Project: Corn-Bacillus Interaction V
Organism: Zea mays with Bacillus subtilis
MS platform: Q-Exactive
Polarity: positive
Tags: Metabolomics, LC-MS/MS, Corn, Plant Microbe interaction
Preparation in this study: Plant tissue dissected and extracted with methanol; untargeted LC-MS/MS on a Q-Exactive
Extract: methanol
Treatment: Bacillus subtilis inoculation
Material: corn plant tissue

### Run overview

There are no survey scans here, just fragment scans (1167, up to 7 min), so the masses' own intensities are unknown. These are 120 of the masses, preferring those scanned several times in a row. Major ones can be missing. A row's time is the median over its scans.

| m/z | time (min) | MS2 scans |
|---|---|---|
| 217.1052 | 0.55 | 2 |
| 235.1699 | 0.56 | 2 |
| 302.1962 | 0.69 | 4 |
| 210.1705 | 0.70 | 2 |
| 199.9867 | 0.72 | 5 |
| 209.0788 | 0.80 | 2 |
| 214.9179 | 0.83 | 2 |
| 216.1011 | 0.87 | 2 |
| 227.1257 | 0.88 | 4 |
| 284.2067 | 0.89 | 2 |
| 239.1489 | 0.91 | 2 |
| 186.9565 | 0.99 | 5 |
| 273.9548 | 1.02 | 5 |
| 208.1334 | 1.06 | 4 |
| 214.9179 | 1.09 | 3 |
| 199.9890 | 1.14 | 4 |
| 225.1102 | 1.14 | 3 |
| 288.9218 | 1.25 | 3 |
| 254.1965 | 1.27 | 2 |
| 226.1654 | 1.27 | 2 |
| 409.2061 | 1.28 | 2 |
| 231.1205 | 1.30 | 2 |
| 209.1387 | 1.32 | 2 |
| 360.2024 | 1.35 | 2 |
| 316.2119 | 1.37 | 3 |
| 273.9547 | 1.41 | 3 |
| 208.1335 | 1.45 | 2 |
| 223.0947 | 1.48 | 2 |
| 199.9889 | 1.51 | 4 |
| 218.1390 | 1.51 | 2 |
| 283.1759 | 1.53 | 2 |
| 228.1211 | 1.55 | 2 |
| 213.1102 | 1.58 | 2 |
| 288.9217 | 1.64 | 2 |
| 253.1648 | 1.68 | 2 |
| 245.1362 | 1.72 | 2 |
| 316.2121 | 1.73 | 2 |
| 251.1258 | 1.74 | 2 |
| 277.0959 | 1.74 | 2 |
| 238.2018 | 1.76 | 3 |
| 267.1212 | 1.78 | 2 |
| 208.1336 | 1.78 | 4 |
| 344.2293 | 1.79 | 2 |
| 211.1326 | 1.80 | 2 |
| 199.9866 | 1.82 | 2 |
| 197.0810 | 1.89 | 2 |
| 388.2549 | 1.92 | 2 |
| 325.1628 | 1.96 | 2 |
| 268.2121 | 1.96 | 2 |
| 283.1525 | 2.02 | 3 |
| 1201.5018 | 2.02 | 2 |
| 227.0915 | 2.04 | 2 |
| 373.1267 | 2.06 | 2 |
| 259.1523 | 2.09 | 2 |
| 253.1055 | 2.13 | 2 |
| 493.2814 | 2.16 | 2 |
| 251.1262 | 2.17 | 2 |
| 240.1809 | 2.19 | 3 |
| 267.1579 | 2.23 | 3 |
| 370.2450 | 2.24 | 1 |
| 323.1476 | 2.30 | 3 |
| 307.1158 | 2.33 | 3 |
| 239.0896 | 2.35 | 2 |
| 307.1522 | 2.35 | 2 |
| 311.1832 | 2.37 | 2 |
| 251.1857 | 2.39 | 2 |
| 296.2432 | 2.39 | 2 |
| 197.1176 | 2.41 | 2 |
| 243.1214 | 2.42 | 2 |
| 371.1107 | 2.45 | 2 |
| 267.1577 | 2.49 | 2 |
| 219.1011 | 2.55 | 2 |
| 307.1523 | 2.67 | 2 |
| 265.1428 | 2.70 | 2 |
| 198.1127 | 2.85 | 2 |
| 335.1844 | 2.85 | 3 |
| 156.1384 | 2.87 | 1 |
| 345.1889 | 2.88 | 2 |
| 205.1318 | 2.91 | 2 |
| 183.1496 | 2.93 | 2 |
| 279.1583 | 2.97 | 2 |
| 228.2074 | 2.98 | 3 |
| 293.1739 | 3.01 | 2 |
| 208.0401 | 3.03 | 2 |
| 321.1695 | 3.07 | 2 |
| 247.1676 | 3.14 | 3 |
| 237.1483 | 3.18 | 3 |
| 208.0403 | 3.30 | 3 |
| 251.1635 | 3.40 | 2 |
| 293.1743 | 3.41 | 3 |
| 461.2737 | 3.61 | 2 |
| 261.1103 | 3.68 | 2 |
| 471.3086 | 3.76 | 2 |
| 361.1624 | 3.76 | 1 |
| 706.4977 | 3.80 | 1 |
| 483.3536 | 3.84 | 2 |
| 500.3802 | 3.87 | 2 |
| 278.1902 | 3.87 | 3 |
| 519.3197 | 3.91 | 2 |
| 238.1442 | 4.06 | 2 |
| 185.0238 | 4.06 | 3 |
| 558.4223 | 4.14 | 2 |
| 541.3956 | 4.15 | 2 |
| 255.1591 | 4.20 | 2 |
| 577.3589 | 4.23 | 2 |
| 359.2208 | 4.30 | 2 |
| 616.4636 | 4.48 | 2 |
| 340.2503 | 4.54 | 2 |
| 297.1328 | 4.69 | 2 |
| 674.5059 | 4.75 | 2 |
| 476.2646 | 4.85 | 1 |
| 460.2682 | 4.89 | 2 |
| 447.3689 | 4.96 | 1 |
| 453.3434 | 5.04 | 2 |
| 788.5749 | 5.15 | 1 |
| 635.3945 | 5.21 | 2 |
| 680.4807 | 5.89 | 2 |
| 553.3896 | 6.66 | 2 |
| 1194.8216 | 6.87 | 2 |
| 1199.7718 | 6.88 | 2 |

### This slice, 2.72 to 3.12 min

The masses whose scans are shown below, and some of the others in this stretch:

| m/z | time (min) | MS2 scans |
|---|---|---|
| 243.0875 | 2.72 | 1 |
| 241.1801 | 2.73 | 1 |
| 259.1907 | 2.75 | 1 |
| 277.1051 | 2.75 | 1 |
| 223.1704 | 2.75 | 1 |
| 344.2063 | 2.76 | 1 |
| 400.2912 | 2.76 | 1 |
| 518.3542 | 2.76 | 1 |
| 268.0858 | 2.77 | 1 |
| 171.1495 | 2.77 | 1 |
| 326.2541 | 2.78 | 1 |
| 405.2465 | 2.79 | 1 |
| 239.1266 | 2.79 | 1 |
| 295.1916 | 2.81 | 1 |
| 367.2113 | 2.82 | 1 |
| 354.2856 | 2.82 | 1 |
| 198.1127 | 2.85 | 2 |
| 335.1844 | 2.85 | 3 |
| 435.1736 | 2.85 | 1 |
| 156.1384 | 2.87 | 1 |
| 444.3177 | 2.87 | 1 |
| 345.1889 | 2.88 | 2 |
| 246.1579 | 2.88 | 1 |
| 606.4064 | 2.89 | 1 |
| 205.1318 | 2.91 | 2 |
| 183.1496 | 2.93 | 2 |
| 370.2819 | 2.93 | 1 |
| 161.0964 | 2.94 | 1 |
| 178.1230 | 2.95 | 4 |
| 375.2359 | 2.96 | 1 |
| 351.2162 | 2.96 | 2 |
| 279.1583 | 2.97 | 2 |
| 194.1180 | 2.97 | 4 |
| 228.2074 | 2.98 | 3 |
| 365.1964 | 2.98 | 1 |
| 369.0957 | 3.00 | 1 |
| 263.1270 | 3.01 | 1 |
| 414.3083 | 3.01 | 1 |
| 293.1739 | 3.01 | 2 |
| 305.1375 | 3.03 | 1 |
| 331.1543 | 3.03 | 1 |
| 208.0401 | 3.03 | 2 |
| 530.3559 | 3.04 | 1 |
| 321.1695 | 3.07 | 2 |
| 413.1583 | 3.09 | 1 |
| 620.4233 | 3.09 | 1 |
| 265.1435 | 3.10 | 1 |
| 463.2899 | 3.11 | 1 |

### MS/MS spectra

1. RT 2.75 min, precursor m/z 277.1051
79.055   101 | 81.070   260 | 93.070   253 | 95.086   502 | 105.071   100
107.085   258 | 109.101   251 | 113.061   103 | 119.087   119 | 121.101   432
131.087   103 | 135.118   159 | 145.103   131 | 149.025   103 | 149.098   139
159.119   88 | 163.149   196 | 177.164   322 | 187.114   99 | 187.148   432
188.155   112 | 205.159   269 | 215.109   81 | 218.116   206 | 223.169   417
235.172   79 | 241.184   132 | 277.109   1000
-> Small ions: 121.101 C9H13+, 119.087 C9H11+, 113.061 C6H9O2+, 109.101 C8H13+, 107.085 C8H11+, 105.071 C8H9+, 95.086 C7H11+, 93.070 C7H9+, 81.070 C6H9+, 79.055 C6H7+.

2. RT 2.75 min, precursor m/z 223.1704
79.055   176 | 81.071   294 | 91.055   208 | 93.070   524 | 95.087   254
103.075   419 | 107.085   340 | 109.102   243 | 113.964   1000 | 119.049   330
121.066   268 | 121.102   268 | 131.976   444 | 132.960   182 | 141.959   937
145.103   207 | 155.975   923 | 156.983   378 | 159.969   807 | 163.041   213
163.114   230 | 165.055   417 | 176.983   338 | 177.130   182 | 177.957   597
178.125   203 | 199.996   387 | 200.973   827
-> The ion is C14H23O2+. This scan alone may not settle the call. Some main peaks are unassigned, so the spectrum may be mixed.

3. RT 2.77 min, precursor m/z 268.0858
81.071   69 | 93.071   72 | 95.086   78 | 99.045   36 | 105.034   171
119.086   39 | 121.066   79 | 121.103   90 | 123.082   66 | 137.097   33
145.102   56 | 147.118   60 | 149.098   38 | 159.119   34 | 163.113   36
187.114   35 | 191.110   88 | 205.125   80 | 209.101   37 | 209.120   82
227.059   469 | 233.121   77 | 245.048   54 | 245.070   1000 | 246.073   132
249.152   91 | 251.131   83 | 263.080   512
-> Reads as metal adduct ion.

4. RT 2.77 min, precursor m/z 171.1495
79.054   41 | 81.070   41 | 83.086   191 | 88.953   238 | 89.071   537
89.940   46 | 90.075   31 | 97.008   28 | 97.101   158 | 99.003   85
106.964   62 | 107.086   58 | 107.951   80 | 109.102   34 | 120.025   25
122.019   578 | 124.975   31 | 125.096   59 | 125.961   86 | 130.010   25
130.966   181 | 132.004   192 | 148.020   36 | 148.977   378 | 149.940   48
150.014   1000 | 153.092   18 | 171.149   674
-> Ion formula probably C9H19N2O+. The call may need more than this one scan. Some main peaks are unassigned, so the spectrum may be mixed.

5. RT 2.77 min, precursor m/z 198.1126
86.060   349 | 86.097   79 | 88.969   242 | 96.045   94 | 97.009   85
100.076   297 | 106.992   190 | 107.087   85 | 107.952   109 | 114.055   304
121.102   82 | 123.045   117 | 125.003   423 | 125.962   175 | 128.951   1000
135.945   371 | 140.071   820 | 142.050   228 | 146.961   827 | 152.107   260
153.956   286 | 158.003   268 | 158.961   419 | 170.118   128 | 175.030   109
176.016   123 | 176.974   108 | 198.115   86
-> Ion formula probably C10H16NO3+. The call may need more than this one scan. Some main peaks are unassigned, so the spectrum may be mixed.

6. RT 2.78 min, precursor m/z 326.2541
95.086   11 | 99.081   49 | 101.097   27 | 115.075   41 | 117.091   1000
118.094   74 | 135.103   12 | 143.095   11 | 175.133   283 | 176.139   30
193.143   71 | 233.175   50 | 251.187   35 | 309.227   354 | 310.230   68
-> [M+NH4]+ of C15H32O6; a weak lead is PPG (5), CC(O)COC(C)COC(C)COC(C)COC(C)CO or something close to it.
Peak assignments: 99.081 C6H11O+; 115.075 C6H11O2+; 117.091 C6H13O2+; 175.133 C9H19O3+; 193.143 C9H21O4+; 233.175 C12H25O4+; 309.227 C15H33O6+
Chance of each structure for C15H32O6 [M+NH4]+: PPG (5), CC(O)COC(C)COC(C)COC(C)COC(C)CO, p=0.33; OCCCOCCCOCCCOCCCOCCCO, p=0.22; CC(O)COCC(C)OCC(C)OCC(C)OCC(C)O (in silico), p=0.06; CC(O)COC(C)COCC(C)OCC(C)OCC(C)O, p=0.04; CC(O)COCC(C)OC(C)COCC(C)OC(C)CO, p=0.03; not listed, p=0.32

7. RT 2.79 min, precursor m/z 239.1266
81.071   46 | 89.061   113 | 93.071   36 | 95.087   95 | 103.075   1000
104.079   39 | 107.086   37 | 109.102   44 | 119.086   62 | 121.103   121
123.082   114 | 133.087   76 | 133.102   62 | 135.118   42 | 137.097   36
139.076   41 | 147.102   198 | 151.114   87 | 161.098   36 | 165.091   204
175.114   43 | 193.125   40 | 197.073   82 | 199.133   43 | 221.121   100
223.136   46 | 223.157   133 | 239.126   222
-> Ion formula probably C13H19O4+. This scan alone may not settle the call.
Peak assignments: 81.071 C6H9+; 89.061 C4H9O2+; 95.087 C7H11+; 103.075 C5H11O2+; 109.102 C8H13+; 119.086 C9H11+; 133.087 C6H13O3+; 133.102 C10H13+; 139.076 C8H11O2+; 147.102 C7H15O3+; 165.091 C10H13O2+; 239.126 C13H19O4+ (precursor)

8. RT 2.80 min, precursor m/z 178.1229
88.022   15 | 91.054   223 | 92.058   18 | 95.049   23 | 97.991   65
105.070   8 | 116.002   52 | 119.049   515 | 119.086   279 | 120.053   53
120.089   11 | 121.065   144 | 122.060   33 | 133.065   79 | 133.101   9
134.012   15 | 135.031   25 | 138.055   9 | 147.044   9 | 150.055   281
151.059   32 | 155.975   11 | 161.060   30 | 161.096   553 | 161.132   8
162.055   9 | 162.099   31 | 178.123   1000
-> The ion is C11H16NO+.
Peak assignments: 91.054 C7H7+; 95.049 C6H7O+; 119.049 C8H7O+; 119.086 C9H11+; 121.065 C8H9O+; 122.060 C7H8NO+; 133.065 C9H9O+; 161.096 C11H13O+; 178.123 C11H16NO+ (precursor)

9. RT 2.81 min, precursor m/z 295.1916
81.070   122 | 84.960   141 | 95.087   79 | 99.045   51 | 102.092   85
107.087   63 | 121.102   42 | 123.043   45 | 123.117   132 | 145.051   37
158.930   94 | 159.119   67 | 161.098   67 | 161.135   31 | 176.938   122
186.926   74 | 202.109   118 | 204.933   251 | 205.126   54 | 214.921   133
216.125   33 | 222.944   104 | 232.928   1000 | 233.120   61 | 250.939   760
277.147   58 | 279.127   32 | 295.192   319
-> Small ions: 123.117 C9H15+, 107.087 C8H11+, 102.092 C5H12NO+, 99.045 C5H7O2+, 95.087 C7H11+, 81.070 C6H9+.

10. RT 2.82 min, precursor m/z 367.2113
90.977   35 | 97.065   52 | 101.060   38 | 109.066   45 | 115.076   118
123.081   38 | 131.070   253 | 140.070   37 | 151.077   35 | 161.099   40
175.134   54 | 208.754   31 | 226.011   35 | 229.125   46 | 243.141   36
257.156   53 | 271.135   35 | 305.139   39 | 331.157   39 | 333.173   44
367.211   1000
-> Tentative formulas, best first: C20H31O6+ 0.41. Small ions: 151.077 C9H11O2+, 123.081 C8H11O+, 115.076 C6H11O2+, 109.066 C7H9O+.

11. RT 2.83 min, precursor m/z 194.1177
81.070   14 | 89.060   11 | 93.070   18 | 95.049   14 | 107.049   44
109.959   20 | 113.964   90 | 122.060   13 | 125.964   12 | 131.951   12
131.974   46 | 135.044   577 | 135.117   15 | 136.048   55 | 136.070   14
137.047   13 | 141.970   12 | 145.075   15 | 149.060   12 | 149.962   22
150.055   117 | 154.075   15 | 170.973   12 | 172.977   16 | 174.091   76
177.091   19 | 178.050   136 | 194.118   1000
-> C11H16NO2+; most likely C11H15NO2 as [M+H]+. No structure assigned.
Peak assignments: 107.049 C7H7O+; 135.044 C8H7O2+; 150.055 C8H8NO2+; 194.118 C11H16NO2+ (precursor)

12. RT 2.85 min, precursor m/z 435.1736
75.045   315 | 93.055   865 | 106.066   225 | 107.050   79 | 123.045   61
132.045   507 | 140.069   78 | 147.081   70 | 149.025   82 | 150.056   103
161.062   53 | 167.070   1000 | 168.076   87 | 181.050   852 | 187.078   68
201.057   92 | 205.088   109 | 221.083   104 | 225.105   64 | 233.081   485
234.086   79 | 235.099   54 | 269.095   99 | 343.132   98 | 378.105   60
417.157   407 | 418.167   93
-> Ion formula probably C21H27N2O8+. This scan alone may not settle the call.
Peak assignments: 75.045 C3H7O2+; 93.055 C3H9O3+; 106.066 C7H8N+; 107.050 C7H7O+; 123.045 C7H7O2+; 132.045 C8H6NO+; 147.081 C10H11O+; 167.070 C9H11O3+; 181.050 C9H9O4+; 205.088 C15H11N+•; 221.083 C15H11NO+•; 233.081 C13H13O4+; 269.095 C20H13O+
Chance of each structure for C21H26N2O8 [M+H]+: O=C(Nc1ccc(Cc2ccc(NC(=O)OCC(O)CO)cc2)cc1)OCC(O)CO (in silico), p=0.13; not listed, p=0.87

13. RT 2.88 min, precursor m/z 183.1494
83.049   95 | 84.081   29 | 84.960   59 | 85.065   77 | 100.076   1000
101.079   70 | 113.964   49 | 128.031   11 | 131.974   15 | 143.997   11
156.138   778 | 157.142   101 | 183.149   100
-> C10H19N2O+; most likely C10H18N2O as [M+H]+. No structure assigned.
Peak assignments: 83.049 C5H7O+; 85.065 C5H9O+; 100.076 C5H10NO+; 156.138 C9H18NO+; 183.149 C10H19N2O+ (precursor)

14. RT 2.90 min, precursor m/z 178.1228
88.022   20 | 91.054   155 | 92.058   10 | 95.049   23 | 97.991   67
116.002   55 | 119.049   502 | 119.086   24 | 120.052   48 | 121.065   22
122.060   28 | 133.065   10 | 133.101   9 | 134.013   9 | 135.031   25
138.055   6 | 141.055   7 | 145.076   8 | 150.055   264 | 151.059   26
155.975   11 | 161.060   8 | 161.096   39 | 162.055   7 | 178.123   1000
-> The ion is C11H16NO+.
Peak assignments: 91.054 C7H7+; 95.049 C6H7O+; 119.049 C8H7O+; 119.086 C9H11+; 121.065 C8H9O+; 122.060 C7H8NO+; 161.096 C11H13O+; 178.123 C11H16NO+ (precursor)

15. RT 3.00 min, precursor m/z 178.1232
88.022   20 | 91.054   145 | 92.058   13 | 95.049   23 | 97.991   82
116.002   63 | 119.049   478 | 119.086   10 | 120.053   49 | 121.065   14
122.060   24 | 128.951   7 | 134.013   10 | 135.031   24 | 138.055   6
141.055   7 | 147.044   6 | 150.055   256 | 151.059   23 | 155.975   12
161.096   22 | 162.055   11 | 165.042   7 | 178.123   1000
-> The ion is C11H16NO+.
Peak assignments: 91.054 C7H7+; 95.049 C6H7O+; 119.049 C8H7O+; 122.060 C7H8NO+; 161.096 C11H13O+; 178.123 C11H16NO+ (precursor)

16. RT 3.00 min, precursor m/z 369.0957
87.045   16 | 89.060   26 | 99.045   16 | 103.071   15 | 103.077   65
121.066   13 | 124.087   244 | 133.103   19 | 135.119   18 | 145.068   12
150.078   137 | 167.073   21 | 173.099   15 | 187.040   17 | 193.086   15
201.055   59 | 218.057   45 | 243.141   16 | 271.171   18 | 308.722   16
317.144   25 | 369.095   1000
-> The ion is C18H18NaO7+. Another ion of the same compound would help confirm this.

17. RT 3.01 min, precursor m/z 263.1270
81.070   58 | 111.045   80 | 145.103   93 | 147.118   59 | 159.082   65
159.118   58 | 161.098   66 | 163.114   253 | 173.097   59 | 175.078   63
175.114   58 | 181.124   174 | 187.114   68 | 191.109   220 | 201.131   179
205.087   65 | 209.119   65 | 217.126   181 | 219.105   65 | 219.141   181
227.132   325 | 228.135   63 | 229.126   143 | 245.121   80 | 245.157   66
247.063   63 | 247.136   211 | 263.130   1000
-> Ion formula probably C15H19O4+. This scan alone may not settle the call. Some main peaks are unassigned, so the spectrum may be mixed.

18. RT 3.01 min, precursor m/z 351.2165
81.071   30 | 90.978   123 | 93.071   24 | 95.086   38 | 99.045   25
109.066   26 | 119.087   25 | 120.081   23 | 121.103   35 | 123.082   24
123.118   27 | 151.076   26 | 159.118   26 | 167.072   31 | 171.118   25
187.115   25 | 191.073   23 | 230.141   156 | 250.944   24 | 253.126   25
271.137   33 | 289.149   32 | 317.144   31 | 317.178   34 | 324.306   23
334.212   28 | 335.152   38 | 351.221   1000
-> Small ions: 123.118 C9H15+, 120.081 C8H10N+, 119.087 C9H11+, 109.066 C7H9O+, 99.045 C5H7O2+, 95.086 C7H11+, 93.071 C7H9+, 81.071 C6H9+.

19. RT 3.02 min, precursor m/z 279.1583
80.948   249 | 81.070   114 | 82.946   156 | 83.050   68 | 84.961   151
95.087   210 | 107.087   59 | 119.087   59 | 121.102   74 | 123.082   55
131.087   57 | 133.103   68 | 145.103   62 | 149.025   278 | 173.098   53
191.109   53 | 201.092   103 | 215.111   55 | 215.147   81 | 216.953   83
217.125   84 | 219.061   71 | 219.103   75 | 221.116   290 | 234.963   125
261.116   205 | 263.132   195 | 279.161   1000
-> The ion is C16H23O4+. This scan alone may not settle the call.

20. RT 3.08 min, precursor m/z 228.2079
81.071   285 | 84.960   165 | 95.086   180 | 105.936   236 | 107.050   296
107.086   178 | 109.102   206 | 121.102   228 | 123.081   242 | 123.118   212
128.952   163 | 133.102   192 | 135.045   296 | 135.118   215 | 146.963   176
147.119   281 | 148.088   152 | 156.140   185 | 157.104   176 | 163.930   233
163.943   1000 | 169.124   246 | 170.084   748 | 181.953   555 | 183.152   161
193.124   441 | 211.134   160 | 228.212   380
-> Ion formula probably C12H26N3O+. This scan alone may not settle the call.

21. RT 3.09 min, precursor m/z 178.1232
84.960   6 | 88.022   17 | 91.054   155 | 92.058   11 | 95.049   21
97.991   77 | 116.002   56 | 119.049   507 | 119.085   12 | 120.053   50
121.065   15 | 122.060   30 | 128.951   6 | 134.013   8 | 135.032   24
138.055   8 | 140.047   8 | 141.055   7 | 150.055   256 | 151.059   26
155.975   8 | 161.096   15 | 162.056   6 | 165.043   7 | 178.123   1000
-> The ion is C11H16NO+.
Peak assignments: 91.054 C7H7+; 95.049 C6H7O+; 119.049 C8H7O+; 122.060 C7H8NO+; 178.123 C11H16NO+ (precursor)

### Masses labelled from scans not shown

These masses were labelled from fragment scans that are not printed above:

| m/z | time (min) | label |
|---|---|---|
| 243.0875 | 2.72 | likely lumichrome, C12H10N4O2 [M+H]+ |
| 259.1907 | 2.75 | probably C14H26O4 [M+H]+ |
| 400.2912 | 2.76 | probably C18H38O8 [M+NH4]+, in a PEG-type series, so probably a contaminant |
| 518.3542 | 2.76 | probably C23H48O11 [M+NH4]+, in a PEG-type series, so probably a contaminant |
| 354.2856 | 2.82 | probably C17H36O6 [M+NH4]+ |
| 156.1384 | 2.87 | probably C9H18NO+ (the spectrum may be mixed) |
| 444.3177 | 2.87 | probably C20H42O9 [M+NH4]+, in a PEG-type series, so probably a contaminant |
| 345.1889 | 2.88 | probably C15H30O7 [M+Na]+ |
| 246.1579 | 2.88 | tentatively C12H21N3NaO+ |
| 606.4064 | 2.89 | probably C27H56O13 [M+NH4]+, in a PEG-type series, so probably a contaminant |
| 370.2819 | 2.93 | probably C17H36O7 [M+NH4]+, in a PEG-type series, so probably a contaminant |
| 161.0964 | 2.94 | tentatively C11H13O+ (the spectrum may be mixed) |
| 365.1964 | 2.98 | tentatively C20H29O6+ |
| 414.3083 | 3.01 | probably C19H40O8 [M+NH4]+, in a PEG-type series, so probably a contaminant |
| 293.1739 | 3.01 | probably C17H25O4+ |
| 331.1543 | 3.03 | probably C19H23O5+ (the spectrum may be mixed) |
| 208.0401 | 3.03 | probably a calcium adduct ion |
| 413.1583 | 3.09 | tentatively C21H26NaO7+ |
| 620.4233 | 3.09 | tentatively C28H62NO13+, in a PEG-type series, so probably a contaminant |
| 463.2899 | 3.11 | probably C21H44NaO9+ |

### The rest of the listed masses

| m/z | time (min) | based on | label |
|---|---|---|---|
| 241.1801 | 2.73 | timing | probably [M+H-H2O]+ of the molecule that gives 259.1907 (C14H26O4) |
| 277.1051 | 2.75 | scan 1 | no label |
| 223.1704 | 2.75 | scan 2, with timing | probably [M+H-2H2O]+ of the molecule that gives 259.1907 (C14H26O4) |
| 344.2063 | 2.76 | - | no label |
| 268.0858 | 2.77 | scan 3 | probably a metal adduct ion |
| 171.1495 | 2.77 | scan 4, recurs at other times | tentatively C9H19N2O+ (the spectrum may be mixed) (perhaps background, or a peak's tail) |
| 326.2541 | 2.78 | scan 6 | tentatively PPG (5) or an isomer, C15H32O6 [M+NH4]+, usually a lab contaminant |
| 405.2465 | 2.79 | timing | probably [M+Na]+ of the molecule that gives 400.2912 (C18H38O8), in a PEG-type series, so probably a contaminant |
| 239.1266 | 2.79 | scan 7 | tentatively C13H19O4+ |
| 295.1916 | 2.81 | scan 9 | no label |
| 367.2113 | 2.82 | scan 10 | no label |
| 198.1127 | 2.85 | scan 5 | tentatively C10H16NO3+ (the spectrum may be mixed) |
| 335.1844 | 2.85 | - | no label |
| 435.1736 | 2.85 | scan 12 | tentatively C21H27N2O8+ |
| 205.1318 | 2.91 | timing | probably [M+Na]+ of the molecule that gives 183.1496 (C10H18N2O) |
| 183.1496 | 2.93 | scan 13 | probably C10H18N2O [M+H]+ |
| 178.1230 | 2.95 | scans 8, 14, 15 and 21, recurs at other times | C11H16NO+ (perhaps background, or a peak's tail) |
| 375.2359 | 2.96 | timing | probably [M+Na]+ of the molecule that gives 370.2819 (C17H36O7), in a PEG-type series, so probably a contaminant |
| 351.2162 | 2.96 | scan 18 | no label |
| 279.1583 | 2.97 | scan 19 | probably C16H23O4+ |
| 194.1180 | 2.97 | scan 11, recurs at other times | probably C11H15NO2 [M+H]+ (perhaps background, or a peak's tail) |
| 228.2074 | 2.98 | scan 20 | tentatively C12H26N3O+ |
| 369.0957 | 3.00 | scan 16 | probably C18H18NaO7+ |
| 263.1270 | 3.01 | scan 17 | tentatively C15H19O4+ (the spectrum may be mixed) |
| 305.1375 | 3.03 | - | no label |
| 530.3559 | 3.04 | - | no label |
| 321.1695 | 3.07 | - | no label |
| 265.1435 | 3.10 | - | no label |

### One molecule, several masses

- At 2.75 min, 3 masses probably come from one molecule, C14H26O4: 259.1907 [M+H]+, 241.1801 [M+H-H2O]+ and 223.1704 [M+H-2H2O]+.
- At 2.76 min, 2 masses probably come from one molecule, C18H38O8, in a PEG-type series, so probably a contaminant: 400.2912 [M+NH4]+ and 405.2465 [M+Na]+.
- At 2.93 min, 2 masses probably come from one molecule, C10H18N2O: 183.1496 [M+H]+ and 205.1318 [M+Na]+.
- At 2.93 min, 2 masses probably come from one molecule, C17H36O7, in a PEG-type series, so probably a contaminant: 370.2819 [M+NH4]+ and 375.2359 [M+Na]+.